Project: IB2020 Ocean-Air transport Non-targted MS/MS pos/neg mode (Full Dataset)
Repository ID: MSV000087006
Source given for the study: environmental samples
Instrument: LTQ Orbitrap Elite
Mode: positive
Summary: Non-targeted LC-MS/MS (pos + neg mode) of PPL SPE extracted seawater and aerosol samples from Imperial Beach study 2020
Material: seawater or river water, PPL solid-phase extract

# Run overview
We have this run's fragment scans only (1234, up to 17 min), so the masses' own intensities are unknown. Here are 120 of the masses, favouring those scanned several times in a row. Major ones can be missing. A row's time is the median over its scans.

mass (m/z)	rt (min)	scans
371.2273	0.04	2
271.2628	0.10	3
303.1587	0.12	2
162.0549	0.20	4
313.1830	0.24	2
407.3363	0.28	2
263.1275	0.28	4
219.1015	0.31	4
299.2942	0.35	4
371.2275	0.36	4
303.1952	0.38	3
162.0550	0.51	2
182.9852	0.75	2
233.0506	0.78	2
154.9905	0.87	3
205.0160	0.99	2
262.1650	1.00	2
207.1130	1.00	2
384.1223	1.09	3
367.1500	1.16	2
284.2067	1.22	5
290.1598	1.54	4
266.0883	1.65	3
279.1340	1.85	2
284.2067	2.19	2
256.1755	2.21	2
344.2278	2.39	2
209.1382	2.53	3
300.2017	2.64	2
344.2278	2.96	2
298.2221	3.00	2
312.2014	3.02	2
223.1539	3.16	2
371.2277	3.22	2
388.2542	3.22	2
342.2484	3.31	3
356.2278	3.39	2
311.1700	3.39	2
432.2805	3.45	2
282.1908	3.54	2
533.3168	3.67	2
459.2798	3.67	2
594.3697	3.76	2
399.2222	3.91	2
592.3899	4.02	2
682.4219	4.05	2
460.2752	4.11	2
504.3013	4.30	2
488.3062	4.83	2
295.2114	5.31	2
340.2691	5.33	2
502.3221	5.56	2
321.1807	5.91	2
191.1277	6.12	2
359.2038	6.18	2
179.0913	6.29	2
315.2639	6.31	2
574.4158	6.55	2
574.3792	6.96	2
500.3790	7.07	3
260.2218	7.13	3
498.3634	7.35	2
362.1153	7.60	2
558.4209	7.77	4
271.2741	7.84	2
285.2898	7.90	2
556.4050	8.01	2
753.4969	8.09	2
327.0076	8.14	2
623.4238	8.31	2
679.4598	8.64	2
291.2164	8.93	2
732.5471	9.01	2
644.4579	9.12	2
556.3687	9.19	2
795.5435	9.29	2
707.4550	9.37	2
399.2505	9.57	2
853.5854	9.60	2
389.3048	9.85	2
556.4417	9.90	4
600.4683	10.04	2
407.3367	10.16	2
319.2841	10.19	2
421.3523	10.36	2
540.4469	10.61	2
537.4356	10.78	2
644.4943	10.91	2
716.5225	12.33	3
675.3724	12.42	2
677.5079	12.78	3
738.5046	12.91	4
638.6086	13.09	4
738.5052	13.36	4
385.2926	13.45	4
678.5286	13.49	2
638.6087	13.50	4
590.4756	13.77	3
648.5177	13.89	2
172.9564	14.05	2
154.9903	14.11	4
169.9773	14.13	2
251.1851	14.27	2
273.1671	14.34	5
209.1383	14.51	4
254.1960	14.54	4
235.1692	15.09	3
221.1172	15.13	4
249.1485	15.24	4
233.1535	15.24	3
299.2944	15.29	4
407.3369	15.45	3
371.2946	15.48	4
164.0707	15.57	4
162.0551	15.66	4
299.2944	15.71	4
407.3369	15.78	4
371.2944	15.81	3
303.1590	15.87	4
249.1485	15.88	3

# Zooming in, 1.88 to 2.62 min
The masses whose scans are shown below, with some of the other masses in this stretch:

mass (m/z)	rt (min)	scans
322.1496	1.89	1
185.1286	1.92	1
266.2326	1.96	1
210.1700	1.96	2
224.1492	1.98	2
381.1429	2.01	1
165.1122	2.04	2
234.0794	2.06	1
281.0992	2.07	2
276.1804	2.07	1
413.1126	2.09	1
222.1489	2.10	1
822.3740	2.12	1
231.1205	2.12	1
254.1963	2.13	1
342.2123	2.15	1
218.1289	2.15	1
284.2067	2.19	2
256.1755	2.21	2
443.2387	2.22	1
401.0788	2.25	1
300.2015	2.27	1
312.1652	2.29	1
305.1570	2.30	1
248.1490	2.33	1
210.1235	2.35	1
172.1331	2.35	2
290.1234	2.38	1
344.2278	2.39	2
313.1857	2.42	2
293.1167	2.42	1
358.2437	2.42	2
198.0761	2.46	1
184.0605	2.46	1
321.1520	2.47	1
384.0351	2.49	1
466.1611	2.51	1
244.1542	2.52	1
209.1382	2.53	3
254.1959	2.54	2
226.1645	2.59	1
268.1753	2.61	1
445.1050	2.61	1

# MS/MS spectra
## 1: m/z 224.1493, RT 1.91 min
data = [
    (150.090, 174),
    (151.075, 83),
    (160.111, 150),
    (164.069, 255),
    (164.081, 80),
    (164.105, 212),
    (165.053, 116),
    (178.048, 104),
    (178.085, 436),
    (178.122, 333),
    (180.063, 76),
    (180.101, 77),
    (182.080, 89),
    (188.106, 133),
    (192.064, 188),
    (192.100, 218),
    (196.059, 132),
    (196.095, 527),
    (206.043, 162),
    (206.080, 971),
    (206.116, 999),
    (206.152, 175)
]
Small ions: 164.081 C8H10N3O+, 150.090 C9H12NO+. Formula: undetermined. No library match.

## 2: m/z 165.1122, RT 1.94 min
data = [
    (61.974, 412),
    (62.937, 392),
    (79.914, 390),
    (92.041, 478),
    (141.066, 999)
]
Ion formula probably C7H17O4+.

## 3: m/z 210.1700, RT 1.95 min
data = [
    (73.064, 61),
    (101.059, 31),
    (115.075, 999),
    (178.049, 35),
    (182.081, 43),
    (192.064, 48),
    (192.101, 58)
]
Ion formula probably C9H24NO4+. Another ion of the same compound would help confirm this. Confidence 0.74.
Annotated peaks: 73.064 C4H9O+; 115.075 C6H11O2+

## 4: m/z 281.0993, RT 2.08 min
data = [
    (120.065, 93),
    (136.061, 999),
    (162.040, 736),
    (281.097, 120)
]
[M+H]+ of C10H12N6O4; best candidate, uncertain: 3-hydroxy-2-(7H-purin-6-ylcarbamoylamino)butanoic acid, CC(O)C(NC(=O)Nc1ncnc2nc[nH]c12)C(=O)O. Confidence 0.66.
Annotated peaks: 120.065 C4H10NO3+; 136.061 C5H6N5+; 162.040 C6H4N5O+; 281.097 precursor
Chance of each structure for C10H12N6O4 [M+H]+: 3-hydroxy-2-(7H-purin-6-ylcarbamoylamino)butanoic acid, CC(O)C(NC(=O)Nc1ncnc2nc[nH]c12)C(=O)O, p=0.66; other, p=0.34

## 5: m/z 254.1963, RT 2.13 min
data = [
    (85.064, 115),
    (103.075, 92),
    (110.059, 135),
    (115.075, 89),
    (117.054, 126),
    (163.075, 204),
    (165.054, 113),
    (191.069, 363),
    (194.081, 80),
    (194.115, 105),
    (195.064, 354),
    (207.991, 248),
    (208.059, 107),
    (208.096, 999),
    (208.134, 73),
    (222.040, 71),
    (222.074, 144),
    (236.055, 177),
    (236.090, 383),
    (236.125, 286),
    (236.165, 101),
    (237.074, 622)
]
Ion formula probably C11H28NO5+. This scan alone may not settle the call.

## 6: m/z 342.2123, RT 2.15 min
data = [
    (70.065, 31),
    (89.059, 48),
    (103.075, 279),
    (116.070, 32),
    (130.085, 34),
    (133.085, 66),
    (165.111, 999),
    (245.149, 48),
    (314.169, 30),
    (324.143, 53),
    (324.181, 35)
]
C14H32NO8+; most likely C14H28O8 as [M+NH4]+. No structure assigned. This scan alone may not settle the call. Confidence 0.71.
Annotated peaks: 89.059 C4H9O2+; 103.075 C5H11O2+; 165.111 C7H17O4+
Chance of each structure for C14H28O8 [M+NH4]+: CCOC(=O)COCCOCCOCCOCCOCCO, p=0.30; other, p=0.70

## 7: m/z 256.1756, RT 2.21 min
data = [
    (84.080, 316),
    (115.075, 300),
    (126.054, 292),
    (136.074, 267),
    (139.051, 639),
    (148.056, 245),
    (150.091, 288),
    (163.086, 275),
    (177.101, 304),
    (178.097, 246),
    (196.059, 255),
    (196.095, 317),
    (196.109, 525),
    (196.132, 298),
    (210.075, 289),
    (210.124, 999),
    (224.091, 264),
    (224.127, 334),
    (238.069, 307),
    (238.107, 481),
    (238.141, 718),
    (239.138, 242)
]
Formula: undetermined. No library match.

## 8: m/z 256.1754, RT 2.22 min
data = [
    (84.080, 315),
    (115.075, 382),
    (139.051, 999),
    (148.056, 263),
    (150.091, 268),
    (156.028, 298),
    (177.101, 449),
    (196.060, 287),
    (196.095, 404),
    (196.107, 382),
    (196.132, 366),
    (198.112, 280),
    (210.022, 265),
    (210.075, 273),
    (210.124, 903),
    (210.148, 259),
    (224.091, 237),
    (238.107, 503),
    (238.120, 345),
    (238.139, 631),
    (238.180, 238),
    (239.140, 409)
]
Formula: undetermined. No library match.

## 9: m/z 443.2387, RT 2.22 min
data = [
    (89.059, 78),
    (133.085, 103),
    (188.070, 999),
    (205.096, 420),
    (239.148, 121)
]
Candidate ion formulas, none certain: C21H35N2O8+ 0.74. If C21H35N2O8+: assigned ions: 239.148 C10H23O6+, 205.096 C11H13N2O2+, 188.070 C11H10NO2+, 89.059 C4H9O2+. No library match.

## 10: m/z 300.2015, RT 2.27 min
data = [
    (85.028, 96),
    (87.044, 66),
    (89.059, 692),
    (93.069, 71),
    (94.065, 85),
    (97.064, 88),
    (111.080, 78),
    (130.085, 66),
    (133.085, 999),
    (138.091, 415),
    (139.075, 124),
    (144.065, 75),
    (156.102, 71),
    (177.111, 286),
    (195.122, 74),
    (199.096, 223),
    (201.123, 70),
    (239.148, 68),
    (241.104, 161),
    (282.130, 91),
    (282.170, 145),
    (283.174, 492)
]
Ion formula probably C12H30NO7+. Confidence 0.86.
Annotated peaks: 85.028 C4H5O2+; 87.044 C4H7O2+; 89.059 C4H9O2+; 93.069 C7H9+; 97.064 C6H9O+; 111.080 C7H11O+; 139.075 C8H11O2+; 156.102 C8H14NO2+; 195.122 C8H19O5+; 239.148 C10H23O6+ loss of C2H7NO; 283.174 C12H27O7+ loss of NH3

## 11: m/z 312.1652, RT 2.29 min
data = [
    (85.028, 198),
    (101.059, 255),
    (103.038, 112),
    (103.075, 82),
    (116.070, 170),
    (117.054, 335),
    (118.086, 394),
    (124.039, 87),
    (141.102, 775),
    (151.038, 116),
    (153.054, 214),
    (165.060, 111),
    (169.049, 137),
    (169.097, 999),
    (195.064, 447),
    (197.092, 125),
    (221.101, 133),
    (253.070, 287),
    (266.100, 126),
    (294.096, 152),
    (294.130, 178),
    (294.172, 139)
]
Ion formula probably C12H26NO8+. This scan alone may not settle the call.

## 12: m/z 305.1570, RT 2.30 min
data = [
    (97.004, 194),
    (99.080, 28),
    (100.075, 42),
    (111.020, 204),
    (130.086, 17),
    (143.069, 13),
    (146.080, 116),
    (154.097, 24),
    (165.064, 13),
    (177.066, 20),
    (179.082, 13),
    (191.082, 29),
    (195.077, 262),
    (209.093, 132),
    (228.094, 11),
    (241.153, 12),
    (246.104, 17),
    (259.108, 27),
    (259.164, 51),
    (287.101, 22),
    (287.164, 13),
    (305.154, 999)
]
Composition C12H26NaO7+; not identified further. Another ion of the same compound would help confirm this.

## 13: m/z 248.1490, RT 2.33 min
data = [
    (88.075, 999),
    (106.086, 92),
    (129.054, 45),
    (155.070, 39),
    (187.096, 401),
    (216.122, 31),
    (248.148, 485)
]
C11H22NO5+; most likely C11H21NO5 as [M+H]+. No structure assigned. Confidence 0.96.
Annotated peaks: 88.075 C4H10NO+; 106.086 C4H12NO2+; 129.054 C6H9O3+; 187.096 C9H15O4+ loss of C2H7NO; 248.148 precursor
Chance of each structure for C11H21NO5 [M+H]+: 7-[bis(2-hydroxyethyl)amino]-7-oxoheptanoic acid, O=C(O)CCCCCC(=O)N(CCO)CCO, p=0.08; O=C(O)CCCCCC(=O)OCCNCCO (in silico), p=0.06; other, p=0.86

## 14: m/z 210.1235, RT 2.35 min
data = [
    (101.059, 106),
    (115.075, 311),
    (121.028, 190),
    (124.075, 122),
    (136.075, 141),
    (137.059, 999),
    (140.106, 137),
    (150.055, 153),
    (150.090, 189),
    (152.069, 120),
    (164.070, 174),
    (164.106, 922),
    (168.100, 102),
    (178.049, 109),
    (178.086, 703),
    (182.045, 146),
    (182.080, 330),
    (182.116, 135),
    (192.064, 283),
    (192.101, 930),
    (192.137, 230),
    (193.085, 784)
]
Ion formula probably C10H16N3O2+.

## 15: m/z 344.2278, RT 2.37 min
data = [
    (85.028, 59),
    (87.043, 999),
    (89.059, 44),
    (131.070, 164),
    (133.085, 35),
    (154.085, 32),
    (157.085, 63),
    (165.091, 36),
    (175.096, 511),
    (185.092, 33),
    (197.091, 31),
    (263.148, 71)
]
[M+NH4]+ of C14H30O8, probably heptaethylene glycol, OCCOCCOCCOCCOCCOCCOCCO. Confidence 0.79.
Annotated peaks: 85.028 C4H5O2+; 87.043 C4H7O2+; 89.059 C4H9O2+ (piece *CCOCCO); 131.070 C6H11O3+; 157.085 C8H13O3+; 175.096 C8H15O4+; 263.148 C12H23O6+
Chance of each structure for C14H30O8 [M+NH4]+: heptaethylene glycol, OCCOCCOCCOCCOCCOCCOCCO, p=0.79; other, p=0.21

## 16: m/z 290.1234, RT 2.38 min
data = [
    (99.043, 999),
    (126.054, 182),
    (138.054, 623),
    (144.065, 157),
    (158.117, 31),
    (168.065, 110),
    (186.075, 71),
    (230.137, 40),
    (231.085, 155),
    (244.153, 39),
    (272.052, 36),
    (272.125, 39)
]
Composition C12H20NO7+; not identified further. Confidence 0.98.
Annotated peaks: 99.043 C5H7O2+; 126.054 C6H8NO2+; 138.054 C7H8NO2+; 144.065 C6H10NO3+; 168.065 C8H10NO3+; 186.075 C8H12NO4+; 231.085 C10H15O6+ loss of C2H5NO

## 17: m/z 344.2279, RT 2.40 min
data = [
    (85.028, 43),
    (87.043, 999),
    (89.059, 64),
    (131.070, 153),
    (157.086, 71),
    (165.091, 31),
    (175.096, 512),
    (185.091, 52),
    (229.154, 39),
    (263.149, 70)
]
[M+NH4]+ of C14H30O8, probably heptaethylene glycol, OCCOCCOCCOCCOCCOCCOCCO. Confidence 0.79.
Annotated peaks: 85.028 C4H5O2+; 87.043 C4H7O2+; 89.059 C4H9O2+ (piece *CCOCCO); 131.070 C6H11O3+; 157.086 C8H13O3+; 175.096 C8H15O4+
Chance of each structure for C14H30O8 [M+NH4]+: heptaethylene glycol, OCCOCCOCCOCCOCCOCCOCCO, p=0.79; other, p=0.21

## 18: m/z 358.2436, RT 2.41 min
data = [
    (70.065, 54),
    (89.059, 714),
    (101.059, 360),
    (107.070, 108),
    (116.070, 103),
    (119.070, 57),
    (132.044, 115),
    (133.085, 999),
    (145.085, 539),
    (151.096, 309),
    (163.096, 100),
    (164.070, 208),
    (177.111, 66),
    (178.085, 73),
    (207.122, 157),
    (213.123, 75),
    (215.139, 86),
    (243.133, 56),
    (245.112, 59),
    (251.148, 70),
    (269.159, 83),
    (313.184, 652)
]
Ion formula probably C15H36NO8+. Confidence 0.85.
Annotated peaks: 89.059 C4H9O2+; 101.059 C5H9O2+; 107.070 C4H11O3+; 119.070 C5H11O3+; 145.085 C7H13O3+; 151.096 C6H15O4+; 163.096 C7H15O4+; 164.070 C9H10NO2+; 177.111 C8H17O4+; 178.085 C10H12NO2+; 269.159 C11H25O7+ loss of C4H11NO; 313.184 C13H29O8+ loss of C2H7N

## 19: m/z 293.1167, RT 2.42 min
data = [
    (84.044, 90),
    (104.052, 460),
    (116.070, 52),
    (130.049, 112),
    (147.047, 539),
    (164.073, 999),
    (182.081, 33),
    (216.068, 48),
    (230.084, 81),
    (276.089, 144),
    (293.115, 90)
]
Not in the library, but it fragments like gamma-Glutamylmethionine (CSCCC(N=C(O)CCC(N)C(=O)O)C(=O)O) offset by +14.0157 = +CH2. So [M+H]+ of C11H20N2O5S. Most simply one more CH2 (methylated form or homolog), position undetermined.
Annotated peaks: 84.044 C4H6NO+; 104.052 C4H10NS+; 116.070 C5H10NO2+; 130.049 C5H8NO3+; 147.047 C6H11O2S+; 164.073 C6H14NO2S+; 182.081 C9H12NO3+; 216.068 C9H14NO3S+ loss of C2H7NO2; 230.084 C10H16NO3S+ loss of CH5NO2; 276.089 C11H18NO5S+ loss of NH3; 293.115 precursor

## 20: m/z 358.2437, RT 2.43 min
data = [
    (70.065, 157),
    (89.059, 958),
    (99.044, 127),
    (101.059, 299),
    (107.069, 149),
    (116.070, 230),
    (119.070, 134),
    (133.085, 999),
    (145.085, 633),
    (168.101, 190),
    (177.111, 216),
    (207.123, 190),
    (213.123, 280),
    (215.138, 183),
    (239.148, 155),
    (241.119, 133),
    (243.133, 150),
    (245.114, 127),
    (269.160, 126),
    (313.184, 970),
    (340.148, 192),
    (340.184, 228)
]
Ion formula probably C15H36NO8+. This scan alone may not settle the call. Confidence 0.83.
Annotated peaks: 89.059 C4H9O2+; 99.044 C5H7O2+; 101.059 C5H9O2+; 107.069 C4H11O3+; 119.070 C5H11O3+; 145.085 C7H13O3+; 168.101 C9H14NO2+; 177.111 C8H17O4+; 239.148 C10H23O6+; 313.184 C13H29O8+ loss of C2H7N

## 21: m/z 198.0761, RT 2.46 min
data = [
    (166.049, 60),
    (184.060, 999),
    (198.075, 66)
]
Composition C9H12NO4+; not identified further. Confidence 0.98.
Annotated peaks: 166.049 C8H8NO3+ loss of CH4O; 184.060 C8H10NO4+ loss of CH2; 198.075 precursor

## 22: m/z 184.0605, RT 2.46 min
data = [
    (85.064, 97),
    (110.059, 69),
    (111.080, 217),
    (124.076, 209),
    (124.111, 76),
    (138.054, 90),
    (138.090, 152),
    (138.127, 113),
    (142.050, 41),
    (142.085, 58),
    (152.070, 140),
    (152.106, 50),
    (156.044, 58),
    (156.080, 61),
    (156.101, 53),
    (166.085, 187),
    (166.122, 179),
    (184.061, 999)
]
Composition C8H10NO4+; not identified further. Possibly formed in the source.

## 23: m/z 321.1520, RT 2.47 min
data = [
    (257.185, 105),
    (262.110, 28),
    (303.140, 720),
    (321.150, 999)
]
Ion formula probably C17H22NO5+. What was isolated is the M+1 isotope of that ion.

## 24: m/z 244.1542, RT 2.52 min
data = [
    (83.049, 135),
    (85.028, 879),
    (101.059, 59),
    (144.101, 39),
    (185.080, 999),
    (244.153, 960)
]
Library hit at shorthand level: CAR 5:1 | C12H22NO4 | [M]+.
Annotated peaks: 83.049 C5H7O+; 85.028 C4H5O2+; 101.059 C5H9O2+; 144.101 C7H14NO2+; 185.080 C9H13O4+ loss of C3H9N; 244.153 precursor

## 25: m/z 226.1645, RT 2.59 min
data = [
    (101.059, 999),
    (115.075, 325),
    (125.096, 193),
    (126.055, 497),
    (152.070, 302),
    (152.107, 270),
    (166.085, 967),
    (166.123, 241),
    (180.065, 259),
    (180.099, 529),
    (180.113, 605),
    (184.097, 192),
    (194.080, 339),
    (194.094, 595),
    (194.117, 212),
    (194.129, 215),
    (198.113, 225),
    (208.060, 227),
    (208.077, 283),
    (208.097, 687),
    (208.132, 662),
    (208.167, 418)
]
Ion formula probably C9H24NO5+. Another ion of the same compound would help confirm this.

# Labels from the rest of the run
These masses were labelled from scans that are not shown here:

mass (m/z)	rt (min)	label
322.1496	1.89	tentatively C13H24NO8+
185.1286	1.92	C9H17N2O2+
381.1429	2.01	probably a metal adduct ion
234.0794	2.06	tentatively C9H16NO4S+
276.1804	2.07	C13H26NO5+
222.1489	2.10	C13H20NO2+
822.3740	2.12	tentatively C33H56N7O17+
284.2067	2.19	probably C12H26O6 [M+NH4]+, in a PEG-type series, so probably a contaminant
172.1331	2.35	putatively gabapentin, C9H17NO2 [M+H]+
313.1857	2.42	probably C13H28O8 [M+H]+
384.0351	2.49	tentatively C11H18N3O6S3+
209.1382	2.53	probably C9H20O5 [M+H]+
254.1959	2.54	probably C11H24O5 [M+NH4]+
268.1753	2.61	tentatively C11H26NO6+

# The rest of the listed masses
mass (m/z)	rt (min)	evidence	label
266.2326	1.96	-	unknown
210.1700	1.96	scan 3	tentatively C9H24NO4+
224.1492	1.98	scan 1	unknown
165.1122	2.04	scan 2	tentatively C7H17O4+
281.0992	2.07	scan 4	tentatively 3-hydroxy-2-(7H-purin-6-ylcarbamoylamino)butanoic acid, C10H12N6O4 [M+H]+
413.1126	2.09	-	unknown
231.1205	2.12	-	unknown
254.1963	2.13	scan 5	tentatively C11H28NO5+
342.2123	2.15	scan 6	probably C14H28O8 [M+NH4]+
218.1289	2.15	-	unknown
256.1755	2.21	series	probably a PEG-type polymer or detergent, in a series with steps of C2H4O
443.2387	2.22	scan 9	unknown
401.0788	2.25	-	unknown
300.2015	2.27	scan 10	tentatively C12H30NO7+, in a PEG-type series, so probably a contaminant
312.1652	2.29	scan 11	tentatively C12H26NO8+
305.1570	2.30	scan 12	probably C12H26NaO7+
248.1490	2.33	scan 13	probably C11H21NO5 [M+H]+
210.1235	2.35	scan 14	tentatively C10H16N3O2+
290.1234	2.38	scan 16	C12H20NO7+
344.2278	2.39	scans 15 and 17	likely heptaethylene glycol, C14H30O8 [M+NH4]+, usually a lab contaminant
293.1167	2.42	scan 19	probably C11H20N2O5S [M+H]+
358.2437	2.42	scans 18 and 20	tentatively C15H36NO8+
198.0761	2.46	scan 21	C9H12NO4+
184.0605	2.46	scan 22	probably C8H10NO4+
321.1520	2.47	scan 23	perhaps an isotope peak of C17H22NO5+
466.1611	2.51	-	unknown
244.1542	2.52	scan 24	putatively CAR 5:1, C12H22NO4 [M]+
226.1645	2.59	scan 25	tentatively C9H24NO5+
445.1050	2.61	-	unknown